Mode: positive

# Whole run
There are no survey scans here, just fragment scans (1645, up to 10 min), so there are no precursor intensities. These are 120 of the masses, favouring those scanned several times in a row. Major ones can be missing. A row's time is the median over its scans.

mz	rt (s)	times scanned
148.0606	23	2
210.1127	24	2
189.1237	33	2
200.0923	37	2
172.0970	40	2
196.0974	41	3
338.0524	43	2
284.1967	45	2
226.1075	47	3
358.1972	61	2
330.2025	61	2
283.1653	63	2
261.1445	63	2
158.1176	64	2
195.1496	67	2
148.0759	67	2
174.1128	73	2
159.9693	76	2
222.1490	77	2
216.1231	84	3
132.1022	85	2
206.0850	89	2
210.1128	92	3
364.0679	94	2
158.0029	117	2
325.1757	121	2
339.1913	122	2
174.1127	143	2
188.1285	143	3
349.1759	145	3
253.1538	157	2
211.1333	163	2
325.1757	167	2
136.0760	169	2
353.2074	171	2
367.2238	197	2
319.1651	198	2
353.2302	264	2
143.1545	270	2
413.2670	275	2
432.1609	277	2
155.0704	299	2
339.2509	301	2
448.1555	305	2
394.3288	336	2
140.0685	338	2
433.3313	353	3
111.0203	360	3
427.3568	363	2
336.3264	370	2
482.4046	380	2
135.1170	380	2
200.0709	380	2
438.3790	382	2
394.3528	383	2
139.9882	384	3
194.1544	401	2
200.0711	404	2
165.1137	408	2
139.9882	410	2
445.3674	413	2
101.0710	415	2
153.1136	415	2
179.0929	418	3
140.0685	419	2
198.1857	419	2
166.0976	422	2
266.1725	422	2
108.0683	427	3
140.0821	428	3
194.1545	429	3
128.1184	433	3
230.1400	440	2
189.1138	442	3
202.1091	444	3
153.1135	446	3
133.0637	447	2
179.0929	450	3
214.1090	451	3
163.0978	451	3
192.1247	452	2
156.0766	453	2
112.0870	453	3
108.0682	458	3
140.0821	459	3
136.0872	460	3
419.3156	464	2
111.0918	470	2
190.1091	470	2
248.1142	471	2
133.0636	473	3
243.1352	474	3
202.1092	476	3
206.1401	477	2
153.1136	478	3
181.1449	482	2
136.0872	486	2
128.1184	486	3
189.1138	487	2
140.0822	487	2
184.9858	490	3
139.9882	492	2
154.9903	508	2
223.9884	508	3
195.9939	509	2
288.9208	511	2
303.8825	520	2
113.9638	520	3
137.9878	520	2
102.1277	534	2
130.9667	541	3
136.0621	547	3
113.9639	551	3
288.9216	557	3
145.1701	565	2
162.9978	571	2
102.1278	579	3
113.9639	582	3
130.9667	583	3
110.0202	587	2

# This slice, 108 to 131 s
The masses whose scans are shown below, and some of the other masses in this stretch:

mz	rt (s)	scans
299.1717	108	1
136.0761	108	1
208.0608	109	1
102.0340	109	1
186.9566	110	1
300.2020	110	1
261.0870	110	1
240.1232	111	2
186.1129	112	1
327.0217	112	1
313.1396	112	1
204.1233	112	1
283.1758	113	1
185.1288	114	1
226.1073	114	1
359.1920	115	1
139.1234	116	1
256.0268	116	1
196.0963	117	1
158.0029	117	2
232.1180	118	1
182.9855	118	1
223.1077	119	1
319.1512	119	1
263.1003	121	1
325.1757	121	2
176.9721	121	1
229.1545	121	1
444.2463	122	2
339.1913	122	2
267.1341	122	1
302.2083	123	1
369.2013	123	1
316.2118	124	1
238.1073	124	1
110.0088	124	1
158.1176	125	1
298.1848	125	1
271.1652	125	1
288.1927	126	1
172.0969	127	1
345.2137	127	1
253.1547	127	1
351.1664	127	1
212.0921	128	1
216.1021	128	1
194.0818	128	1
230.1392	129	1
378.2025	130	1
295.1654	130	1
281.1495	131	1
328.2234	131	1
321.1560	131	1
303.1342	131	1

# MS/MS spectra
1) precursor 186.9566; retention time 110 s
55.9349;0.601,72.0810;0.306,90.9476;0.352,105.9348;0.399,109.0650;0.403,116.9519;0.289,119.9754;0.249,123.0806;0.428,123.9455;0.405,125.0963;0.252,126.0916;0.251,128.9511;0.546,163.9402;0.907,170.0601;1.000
Reads as inorganic or metal-containing ion. (p = 0.80)

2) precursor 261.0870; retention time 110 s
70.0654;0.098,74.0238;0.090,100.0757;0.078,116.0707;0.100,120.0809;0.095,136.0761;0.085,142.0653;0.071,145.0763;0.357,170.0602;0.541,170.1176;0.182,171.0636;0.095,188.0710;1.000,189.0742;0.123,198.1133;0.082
Ion formula probably C13H13N2O4+. (p = 0.51).
Possible structures for C13H12N2O4 [M+H]+ (probability): O=C(O)C1Cc2c([nH]c3ccccc23)C(C(=O)O)N1, p=0.19; O=CC(=O)NC(Cc1c[nH]c2ccccc12)C(=O)O (in silico), p=0.05; none of these, p=0.76
Peak assignments: 70.0654: C4H8N+; 74.0238: C2H4NO2+; 120.0809: C8H10N+; 136.0761: C8H10NO+; 142.0653: C10H8N+; 145.0763: C9H9N2+; 170.0602: C11H8NO+ (C2H5NO3 lost); 188.0710: C11H10NO2+ (C2H3NO2 lost)

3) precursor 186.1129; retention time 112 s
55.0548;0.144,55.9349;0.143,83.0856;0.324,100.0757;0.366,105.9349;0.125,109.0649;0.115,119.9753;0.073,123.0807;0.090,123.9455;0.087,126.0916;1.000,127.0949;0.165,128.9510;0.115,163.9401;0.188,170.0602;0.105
Ion C9H16NO3+, likely [M+H]+ of C9H15NO3; structure open. A better scan would help confirm this. (p = 0.89).
Peak assignments: 55.0548: C4H7+; 83.0856: C6H11+; 100.0757: C5H10NO+ (C4H6O2 lost); 109.0649: C7H9O+ (C2H7NO2 lost); 123.0807: C8H11O+ (CH5NO2 lost); 126.0916: C7H12NO+ (C2H4O2 lost)

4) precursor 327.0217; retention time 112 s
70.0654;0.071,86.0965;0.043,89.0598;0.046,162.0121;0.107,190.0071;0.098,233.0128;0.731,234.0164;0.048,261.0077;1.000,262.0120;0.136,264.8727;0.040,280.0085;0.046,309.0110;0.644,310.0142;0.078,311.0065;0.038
Tentatively Hirudonucleodisulfide b, CSc1c(C(O)CO)sc2nc3[nH]c(=O)[nH]c(=O)c3nc12 (C11H10N4O4S2, [M+H]+). (p = 0.68).
Possible structures for C11H10N4O4S2 [M+H]+ (probability): Hirudonucleodisulfide b, CSc1c(C(O)CO)sc2nc3[nH]c(=O)[nH]c(=O)c3nc12, p=0.68; none of these, p=0.32
Peak assignments: 162.0121: C7H4N3S+; 233.0128: C9H5N4O2S+ (C2H6O2S lost); 309.0110: C11H9N4O3S2+ (H2O lost)

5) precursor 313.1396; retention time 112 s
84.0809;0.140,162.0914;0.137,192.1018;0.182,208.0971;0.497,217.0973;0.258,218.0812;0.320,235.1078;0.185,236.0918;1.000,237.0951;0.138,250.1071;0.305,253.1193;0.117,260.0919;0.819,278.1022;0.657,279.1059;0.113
Ion C14H21N2O6+, likely [M+H]+ of C14H20N2O6; structure open. (p = 0.83).
Peak assignments: 84.0809: C5H10N+; 162.0914: C10H12NO+; 192.1018: C11H14NO2+; 208.0971: C11H14NO3+; 217.0973: C12H13N2O2+; 218.0812: C12H12NO3+; 235.1078: C12H15N2O3+ (C2H6O3 lost); 236.0918: C12H14NO4+ (C2H7NO2 lost); 250.1071: C13H16NO4+ (CH5NO2 lost); 253.1193: C12H17N2O4+ (C2H4O2 lost); 260.0919: C14H14NO4+ (2 H2O + NH3 lost); 278.1022: C14H16NO5+ (H2O + NH3 lost)

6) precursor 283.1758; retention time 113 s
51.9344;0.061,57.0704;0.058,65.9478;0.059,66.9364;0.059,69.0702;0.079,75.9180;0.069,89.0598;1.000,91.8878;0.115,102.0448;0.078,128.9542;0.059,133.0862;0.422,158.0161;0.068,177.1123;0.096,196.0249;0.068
[M+H]+ of C12H26O7, probably Hexaethylene glycol, OCCOCCOCCOCCOCCOCCO. (p = 0.90).
Possible structures for C12H26O7 [M+H]+ (probability): Hexaethylene glycol, OCCOCCOCCOCCOCCOCCO, p=0.90; none of these, p=0.10
Peak assignments: 57.0704: C4H9+; 69.0702: C5H9+; 89.0598: C4H9O2+; 133.0862: C6H13O3+; 177.1123: C8H17O4+

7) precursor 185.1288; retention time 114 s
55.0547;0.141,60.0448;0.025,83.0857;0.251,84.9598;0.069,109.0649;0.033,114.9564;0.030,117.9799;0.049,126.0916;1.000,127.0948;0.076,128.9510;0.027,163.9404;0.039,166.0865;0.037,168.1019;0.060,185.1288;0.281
Ion C9H17N2O2+, likely [M+H]+ of C9H16N2O2; structure open. (p = 0.75).
Peak assignments: 55.0547: C4H7+; 83.0857: C6H11+; 126.0916: C7H12NO+ (C2H5NO lost); 168.1019: C9H14NO2+ (NH3 lost); 185.1288: C9H17N2O2+ (precursor)

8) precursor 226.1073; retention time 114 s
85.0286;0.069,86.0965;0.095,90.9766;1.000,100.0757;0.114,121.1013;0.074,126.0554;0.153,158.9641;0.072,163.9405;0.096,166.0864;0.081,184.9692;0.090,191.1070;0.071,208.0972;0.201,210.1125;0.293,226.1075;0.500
Ion formula probably C11H16NO4+.

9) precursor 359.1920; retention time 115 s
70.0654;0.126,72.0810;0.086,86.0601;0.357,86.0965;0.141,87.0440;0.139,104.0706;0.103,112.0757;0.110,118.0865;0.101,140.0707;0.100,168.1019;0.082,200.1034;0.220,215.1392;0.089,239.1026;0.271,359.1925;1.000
By mass alone: 140.0707 C7H10NO2+, 118.0865 C5H12NO2+, 112.0757 C6H10NO+, 104.0706 C4H10NO2+, 87.0440 C4H7O2+, 86.0965 C5H12N+, 86.0601 C4H8NO+, 72.0810 C4H10N+, 70.0654 C4H8N+. Possible markers: 86.0965 (leucine or isoleucine immonium), 70.0654 (proline immonium). Candidate ion formulas, none certain: C15H27N4O6+, score 0.14. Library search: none.

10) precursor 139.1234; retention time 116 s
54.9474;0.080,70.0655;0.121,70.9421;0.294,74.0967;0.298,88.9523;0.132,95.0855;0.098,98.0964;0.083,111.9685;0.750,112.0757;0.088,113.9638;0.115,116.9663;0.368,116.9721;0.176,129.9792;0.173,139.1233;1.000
Ion formula probably C8H15N2+. This spectrum alone may not be enough to confirm it. Much of the strong signal is not assigned to this ion.

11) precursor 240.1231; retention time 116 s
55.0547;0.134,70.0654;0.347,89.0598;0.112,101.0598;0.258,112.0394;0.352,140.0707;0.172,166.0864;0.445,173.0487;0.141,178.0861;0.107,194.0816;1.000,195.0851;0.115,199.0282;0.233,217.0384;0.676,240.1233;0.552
Ion C12H18NO4+, likely [M+H]+ of C12H17NO4; structure open. (p = 0.80).
Possible structures for C12H17NO4 [M+H]+ (probability): CCOC(=O)c1[nH]c(C)c(C(=O)OCC)c1C, p=0.04; 5-(3-ethoxy-2-oxo-1-pyridinyl)pentanoic acid, CCOc1cccn(CCCCC(=O)O)c1=O, p=0.04; CCOC(=O)c1[nH]c(C)c(CCC(=O)O)c1C, p=0.03; none of these, p=0.89
Peak assignments: 55.0547: C4H7+; 70.0654: C4H8N+; 89.0598: C4H9O2+; 101.0598: C5H9O2+; 112.0394: C5H6NO2+; 140.0707: C7H10NO2+; 166.0864: C9H12NO2+ (C3H6O2 lost); 178.0861: C10H12NO2+ (C2H6O2 lost); 194.0816: C10H12NO3+ (C2H6O lost); 240.1233: C12H18NO4+ (precursor)

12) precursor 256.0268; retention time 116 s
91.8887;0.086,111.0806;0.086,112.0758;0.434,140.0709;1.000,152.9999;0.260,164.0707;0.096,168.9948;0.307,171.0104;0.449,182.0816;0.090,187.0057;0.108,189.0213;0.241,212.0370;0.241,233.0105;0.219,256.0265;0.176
Losses from the precursor: CO2 to 212.0370. No confident formula. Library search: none.

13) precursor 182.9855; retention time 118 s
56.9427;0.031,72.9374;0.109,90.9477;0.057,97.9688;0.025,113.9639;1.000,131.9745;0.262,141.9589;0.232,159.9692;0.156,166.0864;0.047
Reads as inorganic or metal-containing ion. (p = 0.80)

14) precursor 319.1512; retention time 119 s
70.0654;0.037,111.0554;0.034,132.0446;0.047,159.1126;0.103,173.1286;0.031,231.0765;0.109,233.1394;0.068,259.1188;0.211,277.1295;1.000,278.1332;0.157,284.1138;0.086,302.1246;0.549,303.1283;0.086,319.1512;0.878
Ion formula probably C14H19N6O3+. (p = 0.77).
Peak assignments: 132.0446: C8H6NO+; 159.1126: C7H15N2O2+; 231.0765: C12H11N2O3+ (C2H8N4 lost); 233.1394: C12H17N4O+ (C2H2N2O2 lost); 259.1188: C13H15N4O2+ (CH4N2O lost); 277.1295: C13H17N4O3+ (CH2N2 lost); 284.1138: C14H14N5O2+ (H2O + NH3 lost); 302.1246: C14H16N5O3+ (NH3 lost); 319.1512: C14H19N6O3+ (precursor)

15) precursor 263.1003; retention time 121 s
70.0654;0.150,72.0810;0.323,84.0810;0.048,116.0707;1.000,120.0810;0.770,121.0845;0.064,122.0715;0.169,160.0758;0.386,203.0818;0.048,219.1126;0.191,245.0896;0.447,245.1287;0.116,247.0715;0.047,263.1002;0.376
Composition C11H16N2NaO4+; not identified further. Another ion of the same compound would help confirm this. (p = 0.97).
Peak assignments: 70.0654: C4H8N+; 72.0810: C4H10N+; 84.0810: C5H10N+; 116.0707: C5H10NO2+; 120.0810: C8H10N+; 160.0758: C10H10NO+; 203.0818: C11H11N2O2+; 245.0896: C11H14N2NaO3+ (H2O lost); 263.1002: C11H16N2NaO4+ (precursor)

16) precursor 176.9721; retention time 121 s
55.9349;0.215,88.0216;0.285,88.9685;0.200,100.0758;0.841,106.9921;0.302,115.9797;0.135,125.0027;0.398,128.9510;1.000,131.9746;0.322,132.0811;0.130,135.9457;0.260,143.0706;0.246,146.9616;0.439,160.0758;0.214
Reads as inorganic or metal-containing ion. (p = 0.80)

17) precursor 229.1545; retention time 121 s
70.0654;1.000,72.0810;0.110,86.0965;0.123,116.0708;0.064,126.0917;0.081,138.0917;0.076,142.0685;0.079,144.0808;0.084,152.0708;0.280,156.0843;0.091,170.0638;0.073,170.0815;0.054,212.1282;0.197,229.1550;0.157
Ion C11H21N2O3+, likely [M+H]+ of C11H20N2O3; structure open. (p = 0.94).
Peak assignments: 70.0654: C4H8N+; 72.0810: C4H10N+; 86.0965: C5H12N+; 116.0708: C5H10NO2+; 126.0917: C7H12NO+; 138.0917: C8H12NO+ (C3H9NO2 lost); 144.0808: C10H10N+; 152.0708: C8H10NO2+; 170.0815: C8H12NO3+ (C3H9N lost); 212.1282: C11H18NO3+ (NH3 lost); 229.1550: C11H21N2O3+ (precursor)

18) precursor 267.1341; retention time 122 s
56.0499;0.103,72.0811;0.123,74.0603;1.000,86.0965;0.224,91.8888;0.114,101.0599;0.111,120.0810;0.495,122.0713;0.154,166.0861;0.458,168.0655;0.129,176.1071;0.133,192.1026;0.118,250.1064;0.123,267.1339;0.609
[M+H]+ of C13H18N2O4; probably H-Thr-Phe-OH, CC(O)C(N)C(=O)NC(Cc1ccccc1)C(=O)O or a near isomer. (p = 0.76).
Peak assignments: 56.0499: C3H6N+; 72.0811: C4H10N+; 74.0603: C3H8NO+; 86.0965: C5H12N+; 101.0599: C5H9O2+; 120.0810: C8H10N+; 166.0861: C9H12NO2+; 168.0655: C8H10NO3+ (C5H9NO lost); 176.1071: C11H14NO+ (C2H5NO3 lost); 192.1026: C11H14NO2+ (C2H5NO2 lost); 267.1339: C13H19N2O4+ (precursor)

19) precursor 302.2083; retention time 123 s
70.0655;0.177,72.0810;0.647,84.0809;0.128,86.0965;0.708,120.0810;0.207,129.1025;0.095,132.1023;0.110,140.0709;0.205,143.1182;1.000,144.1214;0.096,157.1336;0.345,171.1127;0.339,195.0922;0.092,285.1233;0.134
Ion C14H28N3O4+, likely [M+H]+ of C14H27N3O4; structure open. (p = 0.95).
Possible structures for C14H27N3O4 [M+H]+ (probability): Ala-Val-Ile, CCC(C)C(NC(=O)C(NC(=O)C(C)N)C(C)C)C(=O)O, p=0.17; Ala-Val-Leu, CC(C)CC(NC(=O)C(NC(=O)C(C)N)C(C)C)C(=O)O, p=0.12; none of these, p=0.71
Peak assignments: 70.0655: C4H8N+; 72.0810: C4H10N+; 84.0809: C5H10N+; 86.0965: C5H12N+; 120.0810: C8H10N+; 129.1025: C6H13N2O+; 132.1023: C6H14NO2+; 140.0709: C7H10NO2+; 143.1182: C7H15N2O+; 157.1336: C8H17N2O+; 171.1127: C8H15N2O2+

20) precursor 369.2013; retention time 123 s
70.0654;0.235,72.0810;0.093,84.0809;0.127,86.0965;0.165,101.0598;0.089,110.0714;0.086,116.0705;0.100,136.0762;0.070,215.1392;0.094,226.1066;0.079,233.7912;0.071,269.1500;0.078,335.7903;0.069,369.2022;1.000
By mass alone: 136.0762 C8H10NO+, 116.0705 C5H10NO2+, 110.0714 C5H8N3+, 101.0598 C5H9O2+, 86.0965 C5H12N+, 84.0809 C5H10N+, 72.0810 C4H10N+, 70.0654 C4H8N+. Possible markers: 136.0762 (tyrosine immonium), 110.0714 (histidine immonium), 86.0965 (leucine or isoleucine immonium). No confident formula. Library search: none.

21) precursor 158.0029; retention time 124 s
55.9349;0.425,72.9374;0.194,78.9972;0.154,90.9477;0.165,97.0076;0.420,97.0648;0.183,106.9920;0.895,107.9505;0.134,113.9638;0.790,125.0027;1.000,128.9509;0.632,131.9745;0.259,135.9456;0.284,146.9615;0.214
Likely iron adduct ion: FeC5H10O2+. A better scan would help confirm this. (p = 0.95)

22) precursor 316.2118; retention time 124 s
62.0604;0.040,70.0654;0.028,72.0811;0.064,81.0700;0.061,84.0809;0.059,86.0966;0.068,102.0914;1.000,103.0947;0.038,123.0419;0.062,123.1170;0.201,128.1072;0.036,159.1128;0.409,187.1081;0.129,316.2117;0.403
Ion C16H30NO5+, likely [M+H]+ of C16H29NO5; structure open. A better scan would help confirm this. (p = 0.83).
Possible structures for C16H29NO5 [M+H]+ (probability): COC(=O)CCC(=O)OCCN1C(C)(C)CC(O)CC1(C)C, p=0.09; CC1(C)CC(OC(=O)CCCC(=O)O)CC(C)(C)N1CCO (in silico), p=0.03; none of these, p=0.88
Peak assignments: 72.0811: C4H10N+; 81.0700: C6H9+; 84.0809: C5H10N+; 86.0966: C5H12N+; 102.0914: C5H12NO+; 123.1170: C9H15+; 316.2117: C16H30NO5+ (precursor)

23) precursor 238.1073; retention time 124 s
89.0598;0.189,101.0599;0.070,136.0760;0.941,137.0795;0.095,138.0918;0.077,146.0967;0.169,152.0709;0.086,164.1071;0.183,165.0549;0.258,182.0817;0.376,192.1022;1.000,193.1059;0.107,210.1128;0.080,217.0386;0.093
C12H15NO4, [M+H]+: CCC(=O)NC(Cc1ccc(O)cc1)C(=O)O or an isomer (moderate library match).
Peak assignments: 89.0598: C4H9O2+; 136.0760: C8H10NO+; 165.0549: C9H9O3+ (C3H7NO lost); 182.0817: C9H12NO3+ (C3H4O lost); 192.1022: C11H14NO2+ (CH2O2 lost)

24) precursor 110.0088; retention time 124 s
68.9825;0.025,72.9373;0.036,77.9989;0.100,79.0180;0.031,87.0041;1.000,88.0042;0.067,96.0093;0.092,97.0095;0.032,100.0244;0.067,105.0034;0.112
Likely magnesium adduct ion: MgC3H4NO2+. (p = 0.94)

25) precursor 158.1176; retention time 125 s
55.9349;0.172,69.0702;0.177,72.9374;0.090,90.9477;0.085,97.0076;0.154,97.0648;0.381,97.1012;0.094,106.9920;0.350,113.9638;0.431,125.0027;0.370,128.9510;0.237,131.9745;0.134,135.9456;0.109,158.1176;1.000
Ion C8H16NO2+, likely [M+H]+ of C8H15NO2; structure open. Much of the strong signal is not assigned to this ion.

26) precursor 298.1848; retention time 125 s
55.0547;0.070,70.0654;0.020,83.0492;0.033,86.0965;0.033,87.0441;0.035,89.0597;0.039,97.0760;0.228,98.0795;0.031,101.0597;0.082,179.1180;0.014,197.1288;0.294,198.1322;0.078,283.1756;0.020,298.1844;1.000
By mass alone: 101.0597 C5H9O2+, 97.0760 C5H9N2+, 89.0597 C4H9O2+, 87.0441 C4H7O2+, 86.0965 C5H12N+, 83.0492 C5H7O+, 70.0654 C4H8N+, 55.0547 C4H7+. No confident formula. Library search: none.

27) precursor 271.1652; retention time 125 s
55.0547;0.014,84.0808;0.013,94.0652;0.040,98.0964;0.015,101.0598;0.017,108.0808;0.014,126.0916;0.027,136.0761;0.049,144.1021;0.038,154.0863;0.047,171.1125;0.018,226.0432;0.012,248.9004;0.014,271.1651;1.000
Ion formula probably C13H23N2O4+. (p = 0.80).
Peak assignments: 55.0547: C4H7+; 84.0808: C5H10N+; 94.0652: C6H8N+; 98.0964: C6H12N+; 101.0598: C5H9O2+; 108.0808: C7H10N+; 126.0916: C7H12NO+; 136.0761: C8H10NO+; 144.1021: C7H14NO2+; 154.0863: C8H12NO2+; 171.1125: C8H15N2O2+; 271.1651: C13H23N2O4+ (precursor)

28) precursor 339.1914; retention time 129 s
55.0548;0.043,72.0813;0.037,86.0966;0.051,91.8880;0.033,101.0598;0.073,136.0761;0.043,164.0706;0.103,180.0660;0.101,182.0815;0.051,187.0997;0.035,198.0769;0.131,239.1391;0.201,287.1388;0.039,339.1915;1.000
Ion formula probably C17H27N2O5+. A better scan would help confirm this. (p = 0.78).
Peak assignments: 55.0548: C4H7+; 72.0813: C4H10N+; 86.0966: C5H12N+; 101.0598: C5H9O2+; 136.0761: C8H10NO+; 164.0706: C9H10NO2+; 180.0660: C9H10NO3+; 182.0815: C9H12NO3+; 187.0997: C12H13NO+•; 198.0769: C9H12NO4+; 239.1391: C12H19N2O3+; 287.1388: C16H19N2O3+; 339.1915: C17H27N2O5+ (precursor)

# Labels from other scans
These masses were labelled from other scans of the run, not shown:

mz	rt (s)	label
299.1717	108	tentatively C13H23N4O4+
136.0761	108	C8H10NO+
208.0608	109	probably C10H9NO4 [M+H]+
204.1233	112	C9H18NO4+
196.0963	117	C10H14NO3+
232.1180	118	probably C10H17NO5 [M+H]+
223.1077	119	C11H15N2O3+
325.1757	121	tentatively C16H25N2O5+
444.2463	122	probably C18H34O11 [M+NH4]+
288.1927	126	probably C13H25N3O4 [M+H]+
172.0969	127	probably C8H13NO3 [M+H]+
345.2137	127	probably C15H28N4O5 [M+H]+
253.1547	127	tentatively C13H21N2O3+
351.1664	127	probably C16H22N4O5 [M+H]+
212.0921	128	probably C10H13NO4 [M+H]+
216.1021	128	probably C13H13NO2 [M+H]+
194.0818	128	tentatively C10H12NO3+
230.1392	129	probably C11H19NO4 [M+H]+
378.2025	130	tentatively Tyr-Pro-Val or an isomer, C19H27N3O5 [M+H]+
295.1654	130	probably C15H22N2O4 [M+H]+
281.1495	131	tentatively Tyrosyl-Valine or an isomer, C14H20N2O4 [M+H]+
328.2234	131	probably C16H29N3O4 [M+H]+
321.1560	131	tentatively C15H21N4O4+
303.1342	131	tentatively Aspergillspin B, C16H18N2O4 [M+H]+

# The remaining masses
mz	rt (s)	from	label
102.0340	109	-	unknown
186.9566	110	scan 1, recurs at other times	probably an inorganic or metal-containing ion (perhaps background, or a peak's tail)
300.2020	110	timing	probably [M+NH4]+ of the molecule that gives 283.1758 (likely Hexaethylene glycol), usually a lab contaminant
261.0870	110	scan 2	tentatively C13H13N2O4+
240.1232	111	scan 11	probably C12H17NO4 [M+H]+
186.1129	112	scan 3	probably C9H15NO3 [M+H]+
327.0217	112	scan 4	tentatively Hirudonucleodisulfide b, C11H10N4O4S2 [M+H]+
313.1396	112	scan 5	probably C14H20N2O6 [M+H]+
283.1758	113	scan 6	likely Hexaethylene glycol, C12H26O7 [M+H]+, usually a lab contaminant
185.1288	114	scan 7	probably C9H16N2O2 [M+H]+
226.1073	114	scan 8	tentatively C11H16NO4+
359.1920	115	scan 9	unknown
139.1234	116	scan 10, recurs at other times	tentatively C8H15N2+ (the spectrum may be mixed) (perhaps background, or a peak's tail)
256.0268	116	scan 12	unknown
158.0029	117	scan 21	probably an iron adduct ion
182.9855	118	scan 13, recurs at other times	probably an inorganic or metal-containing ion (perhaps background, or a peak's tail)
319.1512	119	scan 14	tentatively C14H19N6O3+
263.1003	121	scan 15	probably C11H16N2NaO4+
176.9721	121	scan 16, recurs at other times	probably an inorganic or metal-containing ion (perhaps background, or a peak's tail)
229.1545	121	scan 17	probably C11H20N2O3 [M+H]+
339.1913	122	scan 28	tentatively C17H27N2O5+
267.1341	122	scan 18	likely H-Thr-Phe-OH or an isomer, C13H18N2O4 [M+H]+
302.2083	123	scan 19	probably C14H27N3O4 [M+H]+
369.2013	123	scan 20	unknown
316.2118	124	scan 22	probably C16H29NO5 [M+H]+
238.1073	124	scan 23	tentatively CCC(=O)NC(Cc1ccc(O)cc1)C(=O)O or an isomer, C12H15NO4 [M+H]+
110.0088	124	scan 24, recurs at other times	probably a magnesium adduct ion (perhaps background, or a peak's tail)
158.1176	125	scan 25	probably C8H15NO2 [M+H]+ (the spectrum may be mixed)
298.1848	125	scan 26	unknown
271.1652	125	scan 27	tentatively C13H23N2O4+

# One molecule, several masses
- At 113 s, 2 masses probably come from one molecule, likely Hexaethylene glycol (C12H26O7), usually a lab contaminant: 283.1758 [M+H]+ and 300.2020 [M+NH4]+.